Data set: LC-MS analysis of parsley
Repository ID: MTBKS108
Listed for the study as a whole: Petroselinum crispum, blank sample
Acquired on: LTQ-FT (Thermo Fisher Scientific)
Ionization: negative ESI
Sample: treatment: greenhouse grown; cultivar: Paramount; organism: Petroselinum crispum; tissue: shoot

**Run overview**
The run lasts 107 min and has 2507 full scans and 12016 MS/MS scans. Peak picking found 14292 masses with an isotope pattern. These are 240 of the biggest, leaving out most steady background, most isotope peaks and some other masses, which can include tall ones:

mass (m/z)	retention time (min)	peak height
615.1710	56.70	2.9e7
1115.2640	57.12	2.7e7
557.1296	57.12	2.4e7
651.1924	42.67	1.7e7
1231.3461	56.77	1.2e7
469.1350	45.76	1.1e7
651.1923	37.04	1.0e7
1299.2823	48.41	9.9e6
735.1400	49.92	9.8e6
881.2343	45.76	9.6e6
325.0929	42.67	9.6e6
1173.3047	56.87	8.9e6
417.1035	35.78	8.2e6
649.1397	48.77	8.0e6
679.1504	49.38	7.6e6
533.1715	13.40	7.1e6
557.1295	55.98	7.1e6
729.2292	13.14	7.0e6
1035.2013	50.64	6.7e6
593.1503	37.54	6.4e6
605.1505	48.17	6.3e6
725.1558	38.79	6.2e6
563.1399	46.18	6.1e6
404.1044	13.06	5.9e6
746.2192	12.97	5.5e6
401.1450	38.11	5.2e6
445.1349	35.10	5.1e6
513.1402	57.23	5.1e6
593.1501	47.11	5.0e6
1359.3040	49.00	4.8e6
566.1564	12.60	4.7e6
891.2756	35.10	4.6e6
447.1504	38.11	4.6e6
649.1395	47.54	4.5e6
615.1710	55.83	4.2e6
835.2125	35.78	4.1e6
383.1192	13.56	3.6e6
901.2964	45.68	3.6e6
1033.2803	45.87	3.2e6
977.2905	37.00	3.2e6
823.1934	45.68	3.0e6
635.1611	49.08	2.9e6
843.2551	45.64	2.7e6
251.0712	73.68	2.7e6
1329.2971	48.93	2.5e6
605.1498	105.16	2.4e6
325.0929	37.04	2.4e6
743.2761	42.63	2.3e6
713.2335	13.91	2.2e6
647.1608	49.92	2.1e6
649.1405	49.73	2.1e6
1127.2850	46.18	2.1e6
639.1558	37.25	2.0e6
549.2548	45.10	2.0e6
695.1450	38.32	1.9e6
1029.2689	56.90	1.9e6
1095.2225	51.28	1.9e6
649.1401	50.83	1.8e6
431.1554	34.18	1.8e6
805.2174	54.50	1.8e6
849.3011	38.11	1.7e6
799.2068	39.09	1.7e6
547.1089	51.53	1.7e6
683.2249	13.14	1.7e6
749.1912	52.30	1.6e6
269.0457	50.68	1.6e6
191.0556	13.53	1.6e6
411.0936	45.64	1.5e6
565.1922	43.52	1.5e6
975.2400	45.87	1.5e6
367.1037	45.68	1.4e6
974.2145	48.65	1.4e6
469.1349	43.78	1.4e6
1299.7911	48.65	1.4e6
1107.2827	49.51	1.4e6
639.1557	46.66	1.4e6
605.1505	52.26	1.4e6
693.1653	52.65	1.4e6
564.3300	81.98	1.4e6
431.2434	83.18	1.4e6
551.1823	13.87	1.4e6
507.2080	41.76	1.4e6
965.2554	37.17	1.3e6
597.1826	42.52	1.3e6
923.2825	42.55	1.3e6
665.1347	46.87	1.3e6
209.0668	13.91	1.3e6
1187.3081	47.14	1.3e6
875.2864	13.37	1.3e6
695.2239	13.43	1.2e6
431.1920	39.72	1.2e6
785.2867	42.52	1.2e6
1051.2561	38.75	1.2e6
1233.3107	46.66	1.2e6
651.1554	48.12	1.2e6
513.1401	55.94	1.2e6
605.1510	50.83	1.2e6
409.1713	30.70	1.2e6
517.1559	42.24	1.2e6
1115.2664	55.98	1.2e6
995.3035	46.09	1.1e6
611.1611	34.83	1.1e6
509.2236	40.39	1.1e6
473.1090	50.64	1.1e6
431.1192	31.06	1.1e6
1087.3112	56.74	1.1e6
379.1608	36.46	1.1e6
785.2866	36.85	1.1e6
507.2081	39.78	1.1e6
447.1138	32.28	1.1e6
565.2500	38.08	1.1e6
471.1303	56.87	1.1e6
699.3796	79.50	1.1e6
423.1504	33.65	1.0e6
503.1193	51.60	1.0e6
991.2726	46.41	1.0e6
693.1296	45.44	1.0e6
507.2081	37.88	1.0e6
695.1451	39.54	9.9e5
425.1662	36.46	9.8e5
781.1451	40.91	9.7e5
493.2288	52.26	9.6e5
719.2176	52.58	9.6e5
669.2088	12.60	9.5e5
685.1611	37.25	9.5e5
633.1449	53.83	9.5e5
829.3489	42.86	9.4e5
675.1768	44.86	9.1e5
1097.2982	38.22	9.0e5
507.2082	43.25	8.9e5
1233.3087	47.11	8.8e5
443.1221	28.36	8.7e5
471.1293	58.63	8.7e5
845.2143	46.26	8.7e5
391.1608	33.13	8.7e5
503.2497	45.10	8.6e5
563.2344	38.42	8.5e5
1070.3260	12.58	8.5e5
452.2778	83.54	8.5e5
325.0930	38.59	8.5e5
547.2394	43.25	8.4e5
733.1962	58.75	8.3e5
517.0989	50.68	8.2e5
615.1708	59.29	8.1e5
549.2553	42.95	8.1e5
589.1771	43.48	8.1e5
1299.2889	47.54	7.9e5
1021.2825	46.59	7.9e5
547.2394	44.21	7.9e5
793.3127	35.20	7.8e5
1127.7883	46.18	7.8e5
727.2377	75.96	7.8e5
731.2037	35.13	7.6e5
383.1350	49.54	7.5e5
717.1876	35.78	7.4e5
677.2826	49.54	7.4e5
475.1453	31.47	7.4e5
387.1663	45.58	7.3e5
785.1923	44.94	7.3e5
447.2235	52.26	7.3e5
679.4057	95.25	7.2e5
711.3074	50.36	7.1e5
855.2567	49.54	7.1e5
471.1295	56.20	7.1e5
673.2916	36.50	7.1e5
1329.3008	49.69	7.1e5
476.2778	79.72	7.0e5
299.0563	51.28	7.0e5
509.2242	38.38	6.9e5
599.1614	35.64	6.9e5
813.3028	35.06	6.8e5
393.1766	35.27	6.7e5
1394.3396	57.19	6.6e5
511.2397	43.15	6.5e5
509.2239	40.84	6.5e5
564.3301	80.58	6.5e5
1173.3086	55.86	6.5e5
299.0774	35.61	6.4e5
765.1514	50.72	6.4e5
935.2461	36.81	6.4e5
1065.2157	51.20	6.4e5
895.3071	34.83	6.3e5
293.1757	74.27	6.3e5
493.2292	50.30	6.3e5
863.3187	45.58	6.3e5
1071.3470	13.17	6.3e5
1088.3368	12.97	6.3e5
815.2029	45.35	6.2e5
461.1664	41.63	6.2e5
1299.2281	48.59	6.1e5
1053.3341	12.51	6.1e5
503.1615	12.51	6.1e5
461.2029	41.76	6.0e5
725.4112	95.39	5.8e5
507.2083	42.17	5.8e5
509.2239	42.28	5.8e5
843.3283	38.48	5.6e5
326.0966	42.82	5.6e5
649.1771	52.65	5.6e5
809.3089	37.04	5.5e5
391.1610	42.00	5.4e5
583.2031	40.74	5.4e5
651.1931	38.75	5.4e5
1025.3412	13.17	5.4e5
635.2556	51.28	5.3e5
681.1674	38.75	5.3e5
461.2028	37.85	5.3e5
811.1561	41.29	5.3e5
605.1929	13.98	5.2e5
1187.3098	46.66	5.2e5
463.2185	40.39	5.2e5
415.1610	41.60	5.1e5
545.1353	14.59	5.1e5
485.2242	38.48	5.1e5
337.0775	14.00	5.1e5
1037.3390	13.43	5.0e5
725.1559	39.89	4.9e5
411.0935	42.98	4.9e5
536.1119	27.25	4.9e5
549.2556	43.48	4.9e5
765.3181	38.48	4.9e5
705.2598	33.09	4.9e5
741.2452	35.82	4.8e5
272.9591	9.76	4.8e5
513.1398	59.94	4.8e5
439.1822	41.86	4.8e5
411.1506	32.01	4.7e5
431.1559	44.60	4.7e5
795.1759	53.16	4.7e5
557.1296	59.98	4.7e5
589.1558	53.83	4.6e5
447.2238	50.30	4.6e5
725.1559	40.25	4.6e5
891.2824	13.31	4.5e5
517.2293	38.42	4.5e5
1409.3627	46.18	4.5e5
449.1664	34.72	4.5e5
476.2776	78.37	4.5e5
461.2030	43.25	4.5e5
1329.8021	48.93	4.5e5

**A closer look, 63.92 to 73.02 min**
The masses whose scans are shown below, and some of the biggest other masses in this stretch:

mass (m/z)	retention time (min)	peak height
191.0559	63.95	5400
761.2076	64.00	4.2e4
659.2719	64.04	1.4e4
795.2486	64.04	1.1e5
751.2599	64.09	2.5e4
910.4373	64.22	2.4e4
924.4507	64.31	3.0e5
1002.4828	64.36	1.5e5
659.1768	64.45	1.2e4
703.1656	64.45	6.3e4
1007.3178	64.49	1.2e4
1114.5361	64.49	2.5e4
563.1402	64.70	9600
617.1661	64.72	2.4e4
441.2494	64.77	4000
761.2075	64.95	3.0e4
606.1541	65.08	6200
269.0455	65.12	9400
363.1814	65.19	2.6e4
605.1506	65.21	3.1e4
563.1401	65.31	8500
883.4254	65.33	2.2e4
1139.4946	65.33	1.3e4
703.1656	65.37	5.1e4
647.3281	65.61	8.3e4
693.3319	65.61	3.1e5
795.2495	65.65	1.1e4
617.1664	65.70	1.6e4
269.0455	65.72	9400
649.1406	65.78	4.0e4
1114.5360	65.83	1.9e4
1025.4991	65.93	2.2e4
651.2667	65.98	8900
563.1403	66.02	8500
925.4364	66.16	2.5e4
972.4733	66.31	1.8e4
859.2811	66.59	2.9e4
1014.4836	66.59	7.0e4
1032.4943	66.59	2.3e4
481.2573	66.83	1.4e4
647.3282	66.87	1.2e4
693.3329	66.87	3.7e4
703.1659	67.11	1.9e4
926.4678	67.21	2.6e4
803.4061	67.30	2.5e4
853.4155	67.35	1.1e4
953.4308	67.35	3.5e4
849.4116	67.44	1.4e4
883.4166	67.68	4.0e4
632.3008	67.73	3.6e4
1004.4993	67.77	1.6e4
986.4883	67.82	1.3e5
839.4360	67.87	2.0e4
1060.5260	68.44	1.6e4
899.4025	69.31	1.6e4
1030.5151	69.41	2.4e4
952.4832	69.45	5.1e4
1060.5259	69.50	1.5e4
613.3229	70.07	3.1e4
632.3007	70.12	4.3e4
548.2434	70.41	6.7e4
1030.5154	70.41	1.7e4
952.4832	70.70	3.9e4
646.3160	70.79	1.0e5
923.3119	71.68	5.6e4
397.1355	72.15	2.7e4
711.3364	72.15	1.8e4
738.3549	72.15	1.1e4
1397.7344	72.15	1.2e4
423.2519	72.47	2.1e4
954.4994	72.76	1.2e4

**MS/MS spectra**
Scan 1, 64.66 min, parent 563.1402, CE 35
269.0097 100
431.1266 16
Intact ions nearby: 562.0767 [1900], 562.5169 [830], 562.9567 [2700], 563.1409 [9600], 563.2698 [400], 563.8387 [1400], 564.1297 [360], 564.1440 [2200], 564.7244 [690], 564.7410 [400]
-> The ion is C26H27O14-.

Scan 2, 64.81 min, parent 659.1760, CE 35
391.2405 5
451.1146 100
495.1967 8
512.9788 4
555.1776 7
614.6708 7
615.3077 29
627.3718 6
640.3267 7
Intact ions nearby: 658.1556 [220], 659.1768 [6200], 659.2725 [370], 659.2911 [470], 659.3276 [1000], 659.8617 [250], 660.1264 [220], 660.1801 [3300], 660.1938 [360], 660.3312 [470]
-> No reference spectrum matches. Ranked ion formulas (unconfirmed): C27H35N2O15S-, score 0.16.

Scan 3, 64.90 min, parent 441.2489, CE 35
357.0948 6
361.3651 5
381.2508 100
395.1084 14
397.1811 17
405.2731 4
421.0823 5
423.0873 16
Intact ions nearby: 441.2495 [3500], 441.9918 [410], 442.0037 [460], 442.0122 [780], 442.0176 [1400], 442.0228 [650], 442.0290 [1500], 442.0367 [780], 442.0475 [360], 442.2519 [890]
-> Best ion formula, uncertain: C23H37O8-. The spectrum may be mixed.

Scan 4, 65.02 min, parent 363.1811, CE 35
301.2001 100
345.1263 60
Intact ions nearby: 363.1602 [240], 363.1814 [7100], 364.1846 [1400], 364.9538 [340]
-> Best ion formula, uncertain: C20H27O6-. Much of the strong signal is not assigned to this ion.

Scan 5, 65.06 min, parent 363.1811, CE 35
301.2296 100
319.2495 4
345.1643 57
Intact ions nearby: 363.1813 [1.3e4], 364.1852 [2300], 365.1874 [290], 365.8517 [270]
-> Best ion formula, uncertain: C20H27O6-. Much of the strong signal is not assigned to this ion.

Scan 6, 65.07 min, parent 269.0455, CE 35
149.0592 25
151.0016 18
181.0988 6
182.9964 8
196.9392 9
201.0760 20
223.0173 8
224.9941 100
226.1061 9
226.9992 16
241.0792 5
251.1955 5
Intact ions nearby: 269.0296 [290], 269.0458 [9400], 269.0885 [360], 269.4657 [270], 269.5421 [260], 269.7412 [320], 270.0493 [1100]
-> The ion is C15H9O5-. This scan alone may not settle the call. Much of the strong signal is not assigned to this ion.

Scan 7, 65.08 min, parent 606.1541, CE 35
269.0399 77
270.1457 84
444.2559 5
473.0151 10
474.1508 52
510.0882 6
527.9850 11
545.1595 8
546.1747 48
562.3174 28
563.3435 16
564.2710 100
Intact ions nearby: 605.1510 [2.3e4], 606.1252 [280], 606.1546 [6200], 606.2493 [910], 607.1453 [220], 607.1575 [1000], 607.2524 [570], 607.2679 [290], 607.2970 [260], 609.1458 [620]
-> Best ion formula, uncertain: C28H29O15-. The selected precursor is its M+1 isotope peak.

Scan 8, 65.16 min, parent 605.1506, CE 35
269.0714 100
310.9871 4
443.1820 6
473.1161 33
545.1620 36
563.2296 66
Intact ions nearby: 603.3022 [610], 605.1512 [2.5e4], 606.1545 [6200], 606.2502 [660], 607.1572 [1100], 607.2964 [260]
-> Best ion formula, uncertain: C28H29O15-. This scan alone may not settle the call. Much of the strong signal is not assigned to this ion.

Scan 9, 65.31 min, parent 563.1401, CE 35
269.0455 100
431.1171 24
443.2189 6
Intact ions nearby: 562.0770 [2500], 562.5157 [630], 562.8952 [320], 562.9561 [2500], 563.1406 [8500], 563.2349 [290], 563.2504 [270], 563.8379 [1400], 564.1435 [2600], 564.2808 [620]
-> The ion is C26H27O14-. This scan alone may not settle the call.
Peak assignments:
  269.0455 C15H9O5-

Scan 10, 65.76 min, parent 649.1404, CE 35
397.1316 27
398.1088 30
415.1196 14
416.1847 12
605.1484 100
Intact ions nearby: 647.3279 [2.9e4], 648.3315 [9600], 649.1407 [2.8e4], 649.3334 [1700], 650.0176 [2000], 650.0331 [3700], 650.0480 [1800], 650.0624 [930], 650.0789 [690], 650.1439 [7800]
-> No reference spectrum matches. Ranked ion formulas (unconfirmed): C23H30N4O16P-, score 0.09.

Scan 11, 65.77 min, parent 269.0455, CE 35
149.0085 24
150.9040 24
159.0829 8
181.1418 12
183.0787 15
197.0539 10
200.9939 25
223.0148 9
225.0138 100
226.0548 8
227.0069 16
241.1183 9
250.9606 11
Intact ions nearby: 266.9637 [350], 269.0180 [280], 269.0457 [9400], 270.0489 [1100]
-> Best ion formula, uncertain: C15H9O5-. Possibly formed in the source. Much of the strong signal is not assigned to this ion.

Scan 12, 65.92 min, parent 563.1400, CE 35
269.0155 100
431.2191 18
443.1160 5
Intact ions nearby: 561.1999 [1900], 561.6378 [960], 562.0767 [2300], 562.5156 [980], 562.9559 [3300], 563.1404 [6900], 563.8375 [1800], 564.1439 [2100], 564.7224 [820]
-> The ion is C26H27O14-. This scan alone may not settle the call.
Peak assignments:
  269.0155 C7H9O11-

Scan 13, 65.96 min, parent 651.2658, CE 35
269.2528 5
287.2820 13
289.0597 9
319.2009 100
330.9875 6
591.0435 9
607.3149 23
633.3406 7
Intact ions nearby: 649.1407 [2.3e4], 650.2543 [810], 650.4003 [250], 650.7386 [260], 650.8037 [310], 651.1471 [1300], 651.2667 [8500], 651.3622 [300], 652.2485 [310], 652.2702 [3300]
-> Best ion formula, uncertain: C32H43O14-. This scan alone may not settle the call. Much of the strong signal is not assigned to this ion.

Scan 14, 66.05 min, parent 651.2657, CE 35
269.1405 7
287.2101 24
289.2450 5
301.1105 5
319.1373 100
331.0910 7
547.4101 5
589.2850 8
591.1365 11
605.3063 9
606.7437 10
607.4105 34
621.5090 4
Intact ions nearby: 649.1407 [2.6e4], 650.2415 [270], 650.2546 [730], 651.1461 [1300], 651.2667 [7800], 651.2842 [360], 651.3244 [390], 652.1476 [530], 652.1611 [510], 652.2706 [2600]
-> Best ion formula, uncertain: C32H43O14-. This scan alone may not settle the call.

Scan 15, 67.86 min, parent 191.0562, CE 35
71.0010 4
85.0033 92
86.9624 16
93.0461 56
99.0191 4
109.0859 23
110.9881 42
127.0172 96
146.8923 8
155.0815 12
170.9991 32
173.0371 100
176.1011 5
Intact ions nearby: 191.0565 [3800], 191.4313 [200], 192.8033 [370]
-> Best ion formula, uncertain: C7H11O6-. This scan alone may not settle the call. Much of the strong signal is not assigned to this ion.

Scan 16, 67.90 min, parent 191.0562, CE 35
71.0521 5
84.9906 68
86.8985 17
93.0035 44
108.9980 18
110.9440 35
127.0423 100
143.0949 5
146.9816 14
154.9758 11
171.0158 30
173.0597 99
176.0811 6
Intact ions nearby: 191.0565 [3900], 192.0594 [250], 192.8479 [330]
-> Ion C7H11O6-, likely [M-H]- of C7H12O6; structure open. Much of the strong signal is not assigned to this ion.

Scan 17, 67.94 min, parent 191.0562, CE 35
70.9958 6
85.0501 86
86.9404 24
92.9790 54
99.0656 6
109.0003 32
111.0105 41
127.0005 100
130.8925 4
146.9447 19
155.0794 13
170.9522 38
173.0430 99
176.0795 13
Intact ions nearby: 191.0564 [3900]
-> Best ion formula, uncertain: C7H11O6-. Much of the strong signal is not assigned to this ion.

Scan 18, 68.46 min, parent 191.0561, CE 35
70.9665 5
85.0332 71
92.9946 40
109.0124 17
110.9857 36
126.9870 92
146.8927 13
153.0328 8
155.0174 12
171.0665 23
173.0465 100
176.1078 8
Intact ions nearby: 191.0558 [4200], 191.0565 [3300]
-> Tentatively Quinic acid, O=C(O)C1(O)CC(O)C(O)C(O)C1 (C7H12O6, [M-H]-). Much of the strong signal is not assigned to this ion.

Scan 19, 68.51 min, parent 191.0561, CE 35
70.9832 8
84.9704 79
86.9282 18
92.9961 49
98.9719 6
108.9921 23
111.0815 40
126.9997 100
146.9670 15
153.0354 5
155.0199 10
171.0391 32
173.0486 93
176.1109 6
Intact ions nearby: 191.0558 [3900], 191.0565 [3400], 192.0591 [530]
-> Best ion formula, uncertain: C7H11O6-. Much of the strong signal is not assigned to this ion.

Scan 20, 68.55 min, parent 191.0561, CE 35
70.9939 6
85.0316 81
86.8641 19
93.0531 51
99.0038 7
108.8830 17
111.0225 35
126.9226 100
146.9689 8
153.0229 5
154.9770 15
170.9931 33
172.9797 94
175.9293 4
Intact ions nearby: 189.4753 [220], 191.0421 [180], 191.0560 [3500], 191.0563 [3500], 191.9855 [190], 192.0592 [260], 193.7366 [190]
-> Best ion formula, uncertain: C7H11O6-. Much of the strong signal is not assigned to this ion. The spectrum may be mixed.

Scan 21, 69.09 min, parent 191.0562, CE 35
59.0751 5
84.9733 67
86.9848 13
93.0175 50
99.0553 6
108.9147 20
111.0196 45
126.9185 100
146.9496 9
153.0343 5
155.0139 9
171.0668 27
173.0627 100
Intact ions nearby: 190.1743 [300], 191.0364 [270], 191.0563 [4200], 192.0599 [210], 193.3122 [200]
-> Best ion formula, uncertain: C7H11O6-. Much of the strong signal is not assigned to this ion.

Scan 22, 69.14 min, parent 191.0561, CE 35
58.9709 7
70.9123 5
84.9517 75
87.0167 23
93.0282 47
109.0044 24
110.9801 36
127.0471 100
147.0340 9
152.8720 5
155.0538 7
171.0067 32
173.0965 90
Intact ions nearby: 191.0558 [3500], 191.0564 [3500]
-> Best ion formula, uncertain: C7H11O6-. Much of the strong signal is not assigned to this ion. The spectrum may be mixed.

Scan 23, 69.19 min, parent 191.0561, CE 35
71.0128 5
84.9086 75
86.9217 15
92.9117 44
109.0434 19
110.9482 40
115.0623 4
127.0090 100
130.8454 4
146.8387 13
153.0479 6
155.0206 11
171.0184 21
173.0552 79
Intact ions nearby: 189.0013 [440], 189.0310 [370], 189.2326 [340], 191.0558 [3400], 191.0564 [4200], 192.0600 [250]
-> Best ion formula, uncertain: C7H11O6-. Much of the strong signal is not assigned to this ion. The spectrum may be mixed.

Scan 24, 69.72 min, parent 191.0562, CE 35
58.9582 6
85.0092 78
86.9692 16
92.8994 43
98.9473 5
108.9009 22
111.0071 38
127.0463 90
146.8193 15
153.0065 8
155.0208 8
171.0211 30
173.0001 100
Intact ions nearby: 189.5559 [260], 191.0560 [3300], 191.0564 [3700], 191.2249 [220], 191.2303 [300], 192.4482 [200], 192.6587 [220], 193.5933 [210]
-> Best ion formula, uncertain: C7H11O6-. This scan alone may not settle the call. Much of the strong signal is not assigned to this ion. The spectrum may be mixed.

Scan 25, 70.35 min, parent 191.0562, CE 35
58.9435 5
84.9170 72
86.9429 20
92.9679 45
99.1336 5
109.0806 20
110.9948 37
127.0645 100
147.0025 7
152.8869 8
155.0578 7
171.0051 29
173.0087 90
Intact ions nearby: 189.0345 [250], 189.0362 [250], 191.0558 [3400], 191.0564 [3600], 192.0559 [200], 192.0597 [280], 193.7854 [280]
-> Best ion formula, uncertain: C7H11O6-. Much of the strong signal is not assigned to this ion.

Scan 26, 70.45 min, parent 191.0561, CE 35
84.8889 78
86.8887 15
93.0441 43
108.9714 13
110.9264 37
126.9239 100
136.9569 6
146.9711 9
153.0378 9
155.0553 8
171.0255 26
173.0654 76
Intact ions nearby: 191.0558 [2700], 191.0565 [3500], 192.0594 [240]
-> Best ion formula, uncertain: C7H11O6-. Much of the strong signal is not assigned to this ion.

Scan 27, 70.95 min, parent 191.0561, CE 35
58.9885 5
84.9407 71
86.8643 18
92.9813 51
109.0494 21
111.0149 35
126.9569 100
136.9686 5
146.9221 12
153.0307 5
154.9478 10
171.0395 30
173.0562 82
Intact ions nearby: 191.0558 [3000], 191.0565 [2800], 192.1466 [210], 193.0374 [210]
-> Best ion formula, uncertain: C7H11O6-. This scan alone may not settle the call. Much of the strong signal is not assigned to this ion.

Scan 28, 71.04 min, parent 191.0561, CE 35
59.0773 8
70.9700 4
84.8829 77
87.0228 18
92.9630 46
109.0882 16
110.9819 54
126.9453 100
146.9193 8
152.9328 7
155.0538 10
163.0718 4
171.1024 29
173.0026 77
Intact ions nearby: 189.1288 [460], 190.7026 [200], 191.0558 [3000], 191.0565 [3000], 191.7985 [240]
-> Best ion formula, uncertain: C7H11O6-. This scan alone may not settle the call. Much of the strong signal is not assigned to this ion. The spectrum may be mixed.

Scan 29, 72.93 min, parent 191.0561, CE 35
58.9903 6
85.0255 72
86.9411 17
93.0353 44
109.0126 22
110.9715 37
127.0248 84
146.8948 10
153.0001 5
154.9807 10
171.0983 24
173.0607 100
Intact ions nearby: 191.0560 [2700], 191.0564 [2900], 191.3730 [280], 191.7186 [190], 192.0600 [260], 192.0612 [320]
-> Best ion formula, uncertain: C7H11O6-. Much of the strong signal is not assigned to this ion. The spectrum may be mixed.

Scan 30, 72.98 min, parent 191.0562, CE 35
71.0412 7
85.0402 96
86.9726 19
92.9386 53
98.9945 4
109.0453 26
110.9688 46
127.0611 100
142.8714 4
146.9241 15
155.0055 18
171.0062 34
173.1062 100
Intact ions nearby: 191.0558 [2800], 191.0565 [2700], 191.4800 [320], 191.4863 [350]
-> Best ion formula, uncertain: C7H11O6-. This scan alone may not settle the call. Much of the strong signal is not assigned to this ion. The spectrum may be mixed.

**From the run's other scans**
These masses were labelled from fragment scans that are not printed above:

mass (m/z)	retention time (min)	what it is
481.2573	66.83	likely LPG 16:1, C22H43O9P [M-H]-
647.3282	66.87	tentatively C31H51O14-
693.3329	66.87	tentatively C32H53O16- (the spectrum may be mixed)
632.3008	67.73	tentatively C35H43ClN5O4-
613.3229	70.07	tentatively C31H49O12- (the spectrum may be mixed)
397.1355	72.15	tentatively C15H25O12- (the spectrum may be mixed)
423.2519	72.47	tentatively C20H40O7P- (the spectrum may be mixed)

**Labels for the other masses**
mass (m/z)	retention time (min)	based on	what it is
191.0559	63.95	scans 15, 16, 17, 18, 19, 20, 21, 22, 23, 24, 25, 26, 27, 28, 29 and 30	tentatively Quinic acid, C7H12O6 [M-H]- (the spectrum may be mixed)
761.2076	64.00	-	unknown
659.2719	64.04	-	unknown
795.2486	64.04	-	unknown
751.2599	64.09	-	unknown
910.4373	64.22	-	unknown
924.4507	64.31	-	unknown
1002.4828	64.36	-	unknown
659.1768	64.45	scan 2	unknown
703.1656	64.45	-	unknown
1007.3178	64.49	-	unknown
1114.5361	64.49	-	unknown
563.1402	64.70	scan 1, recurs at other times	C26H27O14- (perhaps background, or a peak's tail)
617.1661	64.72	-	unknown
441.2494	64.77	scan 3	tentatively C23H37O8- (the spectrum may be mixed)
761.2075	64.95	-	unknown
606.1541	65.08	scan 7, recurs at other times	perhaps an isotope peak of C28H29O15- (perhaps background, or a peak's tail)
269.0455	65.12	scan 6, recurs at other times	probably C15H9O5- (the spectrum may be mixed) (perhaps background, or a peak's tail)
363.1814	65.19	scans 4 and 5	tentatively C20H27O6- (the spectrum may be mixed)
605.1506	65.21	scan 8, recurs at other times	tentatively C28H29O15- (the spectrum may be mixed) (perhaps background, or a peak's tail)
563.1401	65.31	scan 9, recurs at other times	probably C26H27O14- (perhaps background, or a peak's tail)
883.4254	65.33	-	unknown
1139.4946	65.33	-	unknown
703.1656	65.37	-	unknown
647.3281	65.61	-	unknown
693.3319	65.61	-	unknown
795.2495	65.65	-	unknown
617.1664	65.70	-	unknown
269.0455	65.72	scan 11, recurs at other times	tentatively C15H9O5- (the spectrum may be mixed) (perhaps background, or a peak's tail)
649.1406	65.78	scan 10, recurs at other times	unknown (perhaps background, or a peak's tail)
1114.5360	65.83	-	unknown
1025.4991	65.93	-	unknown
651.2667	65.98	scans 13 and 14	tentatively C32H43O14- (the spectrum may be mixed)
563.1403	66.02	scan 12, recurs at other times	probably C26H27O14- (perhaps background, or a peak's tail)
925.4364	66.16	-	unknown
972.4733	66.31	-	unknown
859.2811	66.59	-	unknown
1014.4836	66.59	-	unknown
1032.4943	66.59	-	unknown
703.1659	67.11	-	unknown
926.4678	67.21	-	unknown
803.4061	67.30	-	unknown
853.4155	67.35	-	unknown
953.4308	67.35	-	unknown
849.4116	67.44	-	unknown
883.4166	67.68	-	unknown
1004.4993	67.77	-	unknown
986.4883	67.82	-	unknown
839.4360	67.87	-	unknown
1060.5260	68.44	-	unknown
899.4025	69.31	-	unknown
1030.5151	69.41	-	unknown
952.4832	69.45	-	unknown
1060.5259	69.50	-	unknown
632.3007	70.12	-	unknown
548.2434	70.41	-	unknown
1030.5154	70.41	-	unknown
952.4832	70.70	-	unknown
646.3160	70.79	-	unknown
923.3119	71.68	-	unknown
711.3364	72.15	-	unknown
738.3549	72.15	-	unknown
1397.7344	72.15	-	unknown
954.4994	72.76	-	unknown